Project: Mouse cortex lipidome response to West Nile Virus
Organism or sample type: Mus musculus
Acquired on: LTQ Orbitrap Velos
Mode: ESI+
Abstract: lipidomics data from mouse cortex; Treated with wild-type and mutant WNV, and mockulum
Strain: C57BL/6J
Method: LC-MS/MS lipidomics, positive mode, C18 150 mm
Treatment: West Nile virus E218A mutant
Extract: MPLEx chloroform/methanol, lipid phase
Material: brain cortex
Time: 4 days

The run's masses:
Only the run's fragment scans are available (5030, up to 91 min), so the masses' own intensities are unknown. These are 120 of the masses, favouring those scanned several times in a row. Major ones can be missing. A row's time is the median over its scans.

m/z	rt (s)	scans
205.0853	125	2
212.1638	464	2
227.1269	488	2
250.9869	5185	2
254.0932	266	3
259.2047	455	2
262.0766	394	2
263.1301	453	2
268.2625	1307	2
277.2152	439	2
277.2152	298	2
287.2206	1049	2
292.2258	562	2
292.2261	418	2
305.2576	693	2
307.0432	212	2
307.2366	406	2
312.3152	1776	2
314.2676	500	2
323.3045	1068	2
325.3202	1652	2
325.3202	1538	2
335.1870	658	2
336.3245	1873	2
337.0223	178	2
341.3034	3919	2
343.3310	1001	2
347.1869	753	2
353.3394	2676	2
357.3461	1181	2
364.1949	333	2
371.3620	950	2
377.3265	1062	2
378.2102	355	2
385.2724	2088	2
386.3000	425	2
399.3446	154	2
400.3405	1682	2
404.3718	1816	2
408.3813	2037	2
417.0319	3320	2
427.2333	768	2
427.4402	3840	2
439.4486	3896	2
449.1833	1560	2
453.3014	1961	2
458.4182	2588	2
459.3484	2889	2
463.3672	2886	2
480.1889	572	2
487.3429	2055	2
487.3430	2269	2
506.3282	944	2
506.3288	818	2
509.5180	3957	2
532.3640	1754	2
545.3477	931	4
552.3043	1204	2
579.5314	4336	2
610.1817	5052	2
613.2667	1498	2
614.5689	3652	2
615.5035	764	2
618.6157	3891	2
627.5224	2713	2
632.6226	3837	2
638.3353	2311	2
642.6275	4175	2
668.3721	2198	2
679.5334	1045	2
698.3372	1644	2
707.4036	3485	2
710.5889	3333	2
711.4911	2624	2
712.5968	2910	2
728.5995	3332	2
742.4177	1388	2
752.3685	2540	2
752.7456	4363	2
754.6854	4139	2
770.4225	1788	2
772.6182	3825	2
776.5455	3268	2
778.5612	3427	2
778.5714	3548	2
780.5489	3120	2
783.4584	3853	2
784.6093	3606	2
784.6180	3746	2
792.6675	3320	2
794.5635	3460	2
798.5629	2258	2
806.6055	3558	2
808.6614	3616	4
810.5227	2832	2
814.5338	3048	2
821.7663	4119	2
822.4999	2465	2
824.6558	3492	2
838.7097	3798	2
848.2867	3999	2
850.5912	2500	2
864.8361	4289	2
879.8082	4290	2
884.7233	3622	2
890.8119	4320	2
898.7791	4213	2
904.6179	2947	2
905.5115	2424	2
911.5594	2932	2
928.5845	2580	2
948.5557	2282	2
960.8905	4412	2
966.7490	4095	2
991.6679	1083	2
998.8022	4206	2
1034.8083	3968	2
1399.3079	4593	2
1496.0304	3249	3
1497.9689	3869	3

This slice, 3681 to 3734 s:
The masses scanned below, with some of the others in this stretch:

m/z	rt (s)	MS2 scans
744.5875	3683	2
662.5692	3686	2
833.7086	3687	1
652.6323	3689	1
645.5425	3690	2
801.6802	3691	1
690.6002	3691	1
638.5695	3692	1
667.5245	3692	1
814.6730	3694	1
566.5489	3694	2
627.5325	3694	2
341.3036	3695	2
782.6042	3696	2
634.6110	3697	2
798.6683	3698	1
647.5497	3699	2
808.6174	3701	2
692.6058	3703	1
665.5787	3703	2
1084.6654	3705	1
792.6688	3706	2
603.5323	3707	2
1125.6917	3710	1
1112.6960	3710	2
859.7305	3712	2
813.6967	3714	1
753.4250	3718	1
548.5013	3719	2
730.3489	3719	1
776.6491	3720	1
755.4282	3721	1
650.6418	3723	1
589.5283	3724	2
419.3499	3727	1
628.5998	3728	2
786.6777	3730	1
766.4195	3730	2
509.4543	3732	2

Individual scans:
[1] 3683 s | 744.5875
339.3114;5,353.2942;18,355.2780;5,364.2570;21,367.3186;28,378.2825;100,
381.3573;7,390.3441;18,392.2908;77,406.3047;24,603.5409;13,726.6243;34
Best ion formula, uncertain: C42H83NO7P+. A better scan would help confirm this.

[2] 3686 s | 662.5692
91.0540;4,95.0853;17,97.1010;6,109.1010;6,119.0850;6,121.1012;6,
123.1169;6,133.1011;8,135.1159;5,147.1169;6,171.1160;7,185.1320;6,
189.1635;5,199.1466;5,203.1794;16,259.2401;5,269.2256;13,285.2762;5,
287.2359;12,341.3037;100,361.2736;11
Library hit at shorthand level: DG 18:0_20:4 | C41H72O5 | [M+NH4]+. Double-bond positions are not determined. Class: diacylglycerol.
Annotated peaks: 91.0540 C7H7+; 95.0853 C7H11+; 97.1010 C7H13+; 109.1010 C8H13+; 119.0850 C9H11+; 121.1012 C9H13+; 123.1169 C9H15+; 133.1011 C10H13+; 135.1159 C10H15+; 147.1169 C11H15+; 171.1160 C13H15+; 185.1320 C14H17+; 189.1635 C14H21+; 203.1794 C15H23+; 269.2256 C20H29+; 287.2359 C20H31O+; 341.3037 C21H41O3+; 361.2736 C23H37O3+

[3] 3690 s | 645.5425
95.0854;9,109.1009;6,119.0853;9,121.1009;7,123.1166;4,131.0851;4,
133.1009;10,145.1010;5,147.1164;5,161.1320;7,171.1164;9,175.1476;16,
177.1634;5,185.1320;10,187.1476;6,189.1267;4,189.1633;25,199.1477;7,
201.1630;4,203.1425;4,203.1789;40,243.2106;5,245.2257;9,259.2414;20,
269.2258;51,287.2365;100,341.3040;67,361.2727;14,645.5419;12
Comes out with scan 2, and the two masses fit one molecule, C41H72O5, as [M+NH4]+ there and [M+H]+ here. The ion is then C41H73O5+.
Annotated peaks: 95.0854 C7H11+; 109.1009 C8H13+; 119.0853 C9H11+; 121.1009 C9H13+; 123.1166 C9H15+; 131.0851 C10H11+; 133.1009 C10H13+; 145.1010 C11H13+; 147.1164 C11H15+; 161.1320 C12H17+; 171.1164 C13H15+; 175.1476 C13H19+; 177.1634 C13H21+; 185.1320 C14H17+; 187.1476 C14H19+; 189.1267 C13H17O+; 189.1633 C14H21+; 199.1477 C15H19+; 201.1630 C15H21+; 203.1425 C14H19O+; 203.1789 C15H23+; 243.2106 C18H27+; 245.2257 C18H29+; 259.2414 C19H31+; 269.2258 C20H29+; 287.2365 C20H31O+; 341.3040 C21H41O3+; 361.2727 C23H37O3+; 645.5419 precursor

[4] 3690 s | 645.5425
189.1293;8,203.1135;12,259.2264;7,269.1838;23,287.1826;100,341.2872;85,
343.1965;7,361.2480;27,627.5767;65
Comes out with scan 2, and the two masses fit one molecule, C41H72O5, as [M+NH4]+ there and [M+H]+ here. So this ion is probably C41H73O5+.

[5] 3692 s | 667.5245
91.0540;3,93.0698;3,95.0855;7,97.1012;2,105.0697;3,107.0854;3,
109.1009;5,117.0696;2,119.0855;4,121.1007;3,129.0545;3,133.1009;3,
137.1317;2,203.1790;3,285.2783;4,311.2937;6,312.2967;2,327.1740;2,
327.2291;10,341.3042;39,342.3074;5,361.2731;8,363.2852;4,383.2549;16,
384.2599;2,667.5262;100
Best ion formula, uncertain: C41H72NaO5+.
Annotated peaks: 91.0540 C7H7+; 93.0698 C7H9+; 95.0855 C7H11+; 97.1012 C7H13+; 105.0697 C8H9+; 107.0854 C8H11+; 109.1009 C8H13+; 117.0696 C9H9+; 119.0855 C9H11+; 121.1007 C9H13+; 129.0545 C6H9O3+; 133.1009 C10H13+; 137.1317 C10H17+; 203.1790 C15H23+; 285.2783 C18H37O2+; 311.2937 C20H39O2+; 327.2291 C20H32NaO2+; 341.3042 C21H41O3+; 361.2731 C23H37O3+; 363.2852 C21H40NaO3+; 383.2549 C23H36NaO3+; 667.5262 precursor

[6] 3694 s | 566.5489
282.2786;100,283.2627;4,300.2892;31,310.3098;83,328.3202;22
Likely formula C36H71NO3 ([M+H]+, ion C36H72NO3+). Confidence 0.99. Likely class: Fatty Acyls.
Ranked candidates for C36H71NO3 [M+H]+: N-hexadecanoyl-N-(2-hydroxyethyl)octadecanamide, CCCCCCCCCCCCCCCCCC(=O)N(CCO)C(=O)CCCCCCCCCCCCCCC: 0.06; CCCCCCCCCCCCCCCCCC(=O)NCCOC(=O)CCCCCCCCCCCCCCC (in silico): 0.03; CCCCCCCCCCCCCCCCCC(=O)OCCNC(=O)CCCCCCCCCCCCCCC (in silico): 0.03; none of these: 0.88
Annotated peaks: 282.2786 C18H36NO+; 283.2627 C18H35O2+; 300.2892 C18H38NO2+; 310.3098 C20H40NO+; 328.3202 C20H42NO2+

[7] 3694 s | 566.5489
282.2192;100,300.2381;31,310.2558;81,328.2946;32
Ion formula C36H72NO3+; adduct and structure open. A better scan would help confirm this.

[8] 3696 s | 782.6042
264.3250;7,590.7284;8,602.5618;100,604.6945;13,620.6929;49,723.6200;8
Tentatively the lipid PE 40:2 (C45H86NO8P, [M+H-H2O]+). A better scan would help confirm this. Confidence 0.67.
Annotated peaks: 602.5618 C36H77NO3P+

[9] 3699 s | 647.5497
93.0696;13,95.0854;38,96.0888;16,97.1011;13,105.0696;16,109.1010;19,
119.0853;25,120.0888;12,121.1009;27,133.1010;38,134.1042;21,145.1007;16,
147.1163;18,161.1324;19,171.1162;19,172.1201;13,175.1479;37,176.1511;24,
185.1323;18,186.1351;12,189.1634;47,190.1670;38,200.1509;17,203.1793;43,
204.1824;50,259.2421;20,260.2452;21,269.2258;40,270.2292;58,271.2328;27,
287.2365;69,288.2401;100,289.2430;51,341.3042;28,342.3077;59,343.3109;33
Small ions: 171.1162 C13H15+, 161.1324 C12H17+, 147.1163 C11H15+, 145.1007 C11H13+, 133.1010 C10H13+, 121.1009 C9H13+, 119.0853 C9H11+, 109.1010 C8H13+, 105.0696 C8H9+, 97.1011 C7H13+, 95.0854 C7H11+, 93.0696 C7H9+.

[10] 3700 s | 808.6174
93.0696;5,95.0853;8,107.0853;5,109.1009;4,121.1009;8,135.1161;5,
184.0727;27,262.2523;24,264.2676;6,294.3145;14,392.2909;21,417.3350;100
Ion formula C47H87NO7P+; adduct and structure open. Confidence 0.98. Likely class: Glycerophospholipids.
Annotated peaks: 93.0696 C7H9+; 95.0853 C7H11+; 107.0853 C8H11+; 109.1009 C8H13+; 121.1009 C9H13+; 135.1161 C10H15+; 184.0727 C5H15NO4P+; 262.2523 C18H32N+; 264.2676 C18H34N+; 294.3145 C20H40N+; 392.2909 C20H43NO4P+; 417.3350 C27H45O3+

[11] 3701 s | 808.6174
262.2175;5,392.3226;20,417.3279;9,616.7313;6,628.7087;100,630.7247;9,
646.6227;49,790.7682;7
Ion formula C47H87NO7P+; adduct and structure open. A better scan would help confirm this.

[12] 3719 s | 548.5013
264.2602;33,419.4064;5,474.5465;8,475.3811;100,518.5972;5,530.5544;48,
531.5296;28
Best ion formula, uncertain: C35H66NO3+. A better scan would help confirm this. Much of the strong signal is not assigned to this ion.

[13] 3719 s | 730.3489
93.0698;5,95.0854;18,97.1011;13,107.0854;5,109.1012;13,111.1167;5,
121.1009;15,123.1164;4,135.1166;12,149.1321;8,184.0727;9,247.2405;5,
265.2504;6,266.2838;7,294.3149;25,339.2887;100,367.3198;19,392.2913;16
Small ions: 149.1321 C11H17+, 135.1166 C10H15+, 121.1009 C9H13+, 111.1167 C8H15+, 109.1012 C8H13+, 97.1011 C7H13+, 95.0854 C7H11+.

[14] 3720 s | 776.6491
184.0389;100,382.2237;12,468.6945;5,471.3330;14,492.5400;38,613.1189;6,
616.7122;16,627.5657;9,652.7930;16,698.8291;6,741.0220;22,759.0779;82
Best ion formula, uncertain: C44H91NO7P+. A better scan would help confirm this.

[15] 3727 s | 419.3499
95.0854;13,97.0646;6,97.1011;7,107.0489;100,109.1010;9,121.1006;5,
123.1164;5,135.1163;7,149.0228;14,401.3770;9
Ion formula C27H47O3+; adduct and structure open. Confidence 0.99.
Annotated peaks: 95.0854 C7H11+; 97.0646 C6H9O+; 97.1011 C7H13+; 107.0489 C7H7O+; 109.1010 C8H13+; 121.1006 C9H13+; 123.1164 C9H15+; 135.1163 C10H15+

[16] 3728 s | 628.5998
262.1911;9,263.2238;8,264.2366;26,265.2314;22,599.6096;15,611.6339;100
Ion formula C42H78NO2+; adduct and structure open. A better scan would help confirm this. Much of the strong signal is not assigned to this ion.

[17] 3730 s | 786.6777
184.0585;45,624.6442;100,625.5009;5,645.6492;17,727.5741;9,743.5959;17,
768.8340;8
Tentatively the lipid HexCer 40:0;O2 (C46H91NO8, [M+H]+). A better scan would help confirm this. Confidence 0.66.
Annotated peaks: 624.6442 C44H82N+

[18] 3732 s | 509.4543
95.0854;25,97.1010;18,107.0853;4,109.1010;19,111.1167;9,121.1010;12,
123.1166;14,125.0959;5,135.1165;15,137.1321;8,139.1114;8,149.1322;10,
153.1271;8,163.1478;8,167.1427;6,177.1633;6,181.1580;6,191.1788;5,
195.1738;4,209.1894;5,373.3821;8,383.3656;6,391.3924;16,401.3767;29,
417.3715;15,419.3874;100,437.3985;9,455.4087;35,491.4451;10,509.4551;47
Ion formula C32H61O4+; adduct and structure open. Confidence 0.92.
Annotated peaks: 95.0854 C7H11+; 97.1010 C7H13+; 107.0853 C8H11+; 109.1010 C8H13+; 111.1167 C8H15+; 121.1010 C9H13+; 123.1166 C9H15+; 125.0959 C8H13O+; 135.1165 C10H15+; 137.1321 C10H17+; 139.1114 C9H15O+; 149.1322 C11H17+; 153.1271 C10H17O+; 163.1478 C12H19+; 167.1427 C11H19O+; 177.1633 C13H21+; 181.1580 C12H21O+; 191.1788 C14H23+; 195.1738 C13H23O+; 209.1894 C14H25O+; 373.3821 C27H49+; 391.3924 C27H51O+; 419.3874 C28H51O2+; 437.3985 C28H53O3+; 455.4087 C28H55O4+; 491.4451 C32H59O3+; 509.4551 precursor

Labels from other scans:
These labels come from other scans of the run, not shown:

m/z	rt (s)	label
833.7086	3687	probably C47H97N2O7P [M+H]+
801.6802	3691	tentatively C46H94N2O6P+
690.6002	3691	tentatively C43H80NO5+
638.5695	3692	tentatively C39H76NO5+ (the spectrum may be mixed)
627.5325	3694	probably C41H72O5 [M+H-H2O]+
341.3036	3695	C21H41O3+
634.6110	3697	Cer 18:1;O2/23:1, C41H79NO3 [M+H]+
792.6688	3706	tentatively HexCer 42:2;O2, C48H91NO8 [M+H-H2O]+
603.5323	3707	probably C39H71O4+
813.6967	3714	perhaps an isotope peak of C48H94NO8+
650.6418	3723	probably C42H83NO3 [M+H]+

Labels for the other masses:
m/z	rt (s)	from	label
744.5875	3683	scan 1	tentatively C42H83NO7P+
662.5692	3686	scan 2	putatively DG 18:0_20:4, C41H72O5 [M+NH4]+
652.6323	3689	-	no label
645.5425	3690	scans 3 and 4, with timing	probably [M+H]+ of the molecule that gives 662.5692 (putatively DG 18:0_20:4)
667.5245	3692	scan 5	tentatively C41H72NaO5+
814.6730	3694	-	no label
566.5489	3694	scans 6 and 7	probably C36H71NO3 [M+H]+
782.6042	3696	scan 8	tentatively PE 40:2, C45H86NO8P [M+H-H2O]+
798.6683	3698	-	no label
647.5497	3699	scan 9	no label
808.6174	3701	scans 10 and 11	C47H87NO7P+
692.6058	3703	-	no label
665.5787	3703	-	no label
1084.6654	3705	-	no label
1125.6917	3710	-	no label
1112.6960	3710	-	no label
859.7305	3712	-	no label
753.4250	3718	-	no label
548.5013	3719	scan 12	tentatively C35H66NO3+ (the spectrum may be mixed)
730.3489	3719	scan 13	no label
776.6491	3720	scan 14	tentatively C44H91NO7P+
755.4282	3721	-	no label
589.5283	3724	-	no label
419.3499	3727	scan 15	C27H47O3+
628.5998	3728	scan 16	probably C42H78NO2+ (the spectrum may be mixed)
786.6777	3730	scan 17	tentatively HexCer 40:0;O2, C46H91NO8 [M+H]+
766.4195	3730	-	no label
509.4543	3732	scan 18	C32H61O4+

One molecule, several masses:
- At 3686 s, 2 masses probably come from one molecule, putatively DG 18:0_20:4 (C41H72O5): 662.5692 [M+NH4]+ and 645.5425 [M+H]+.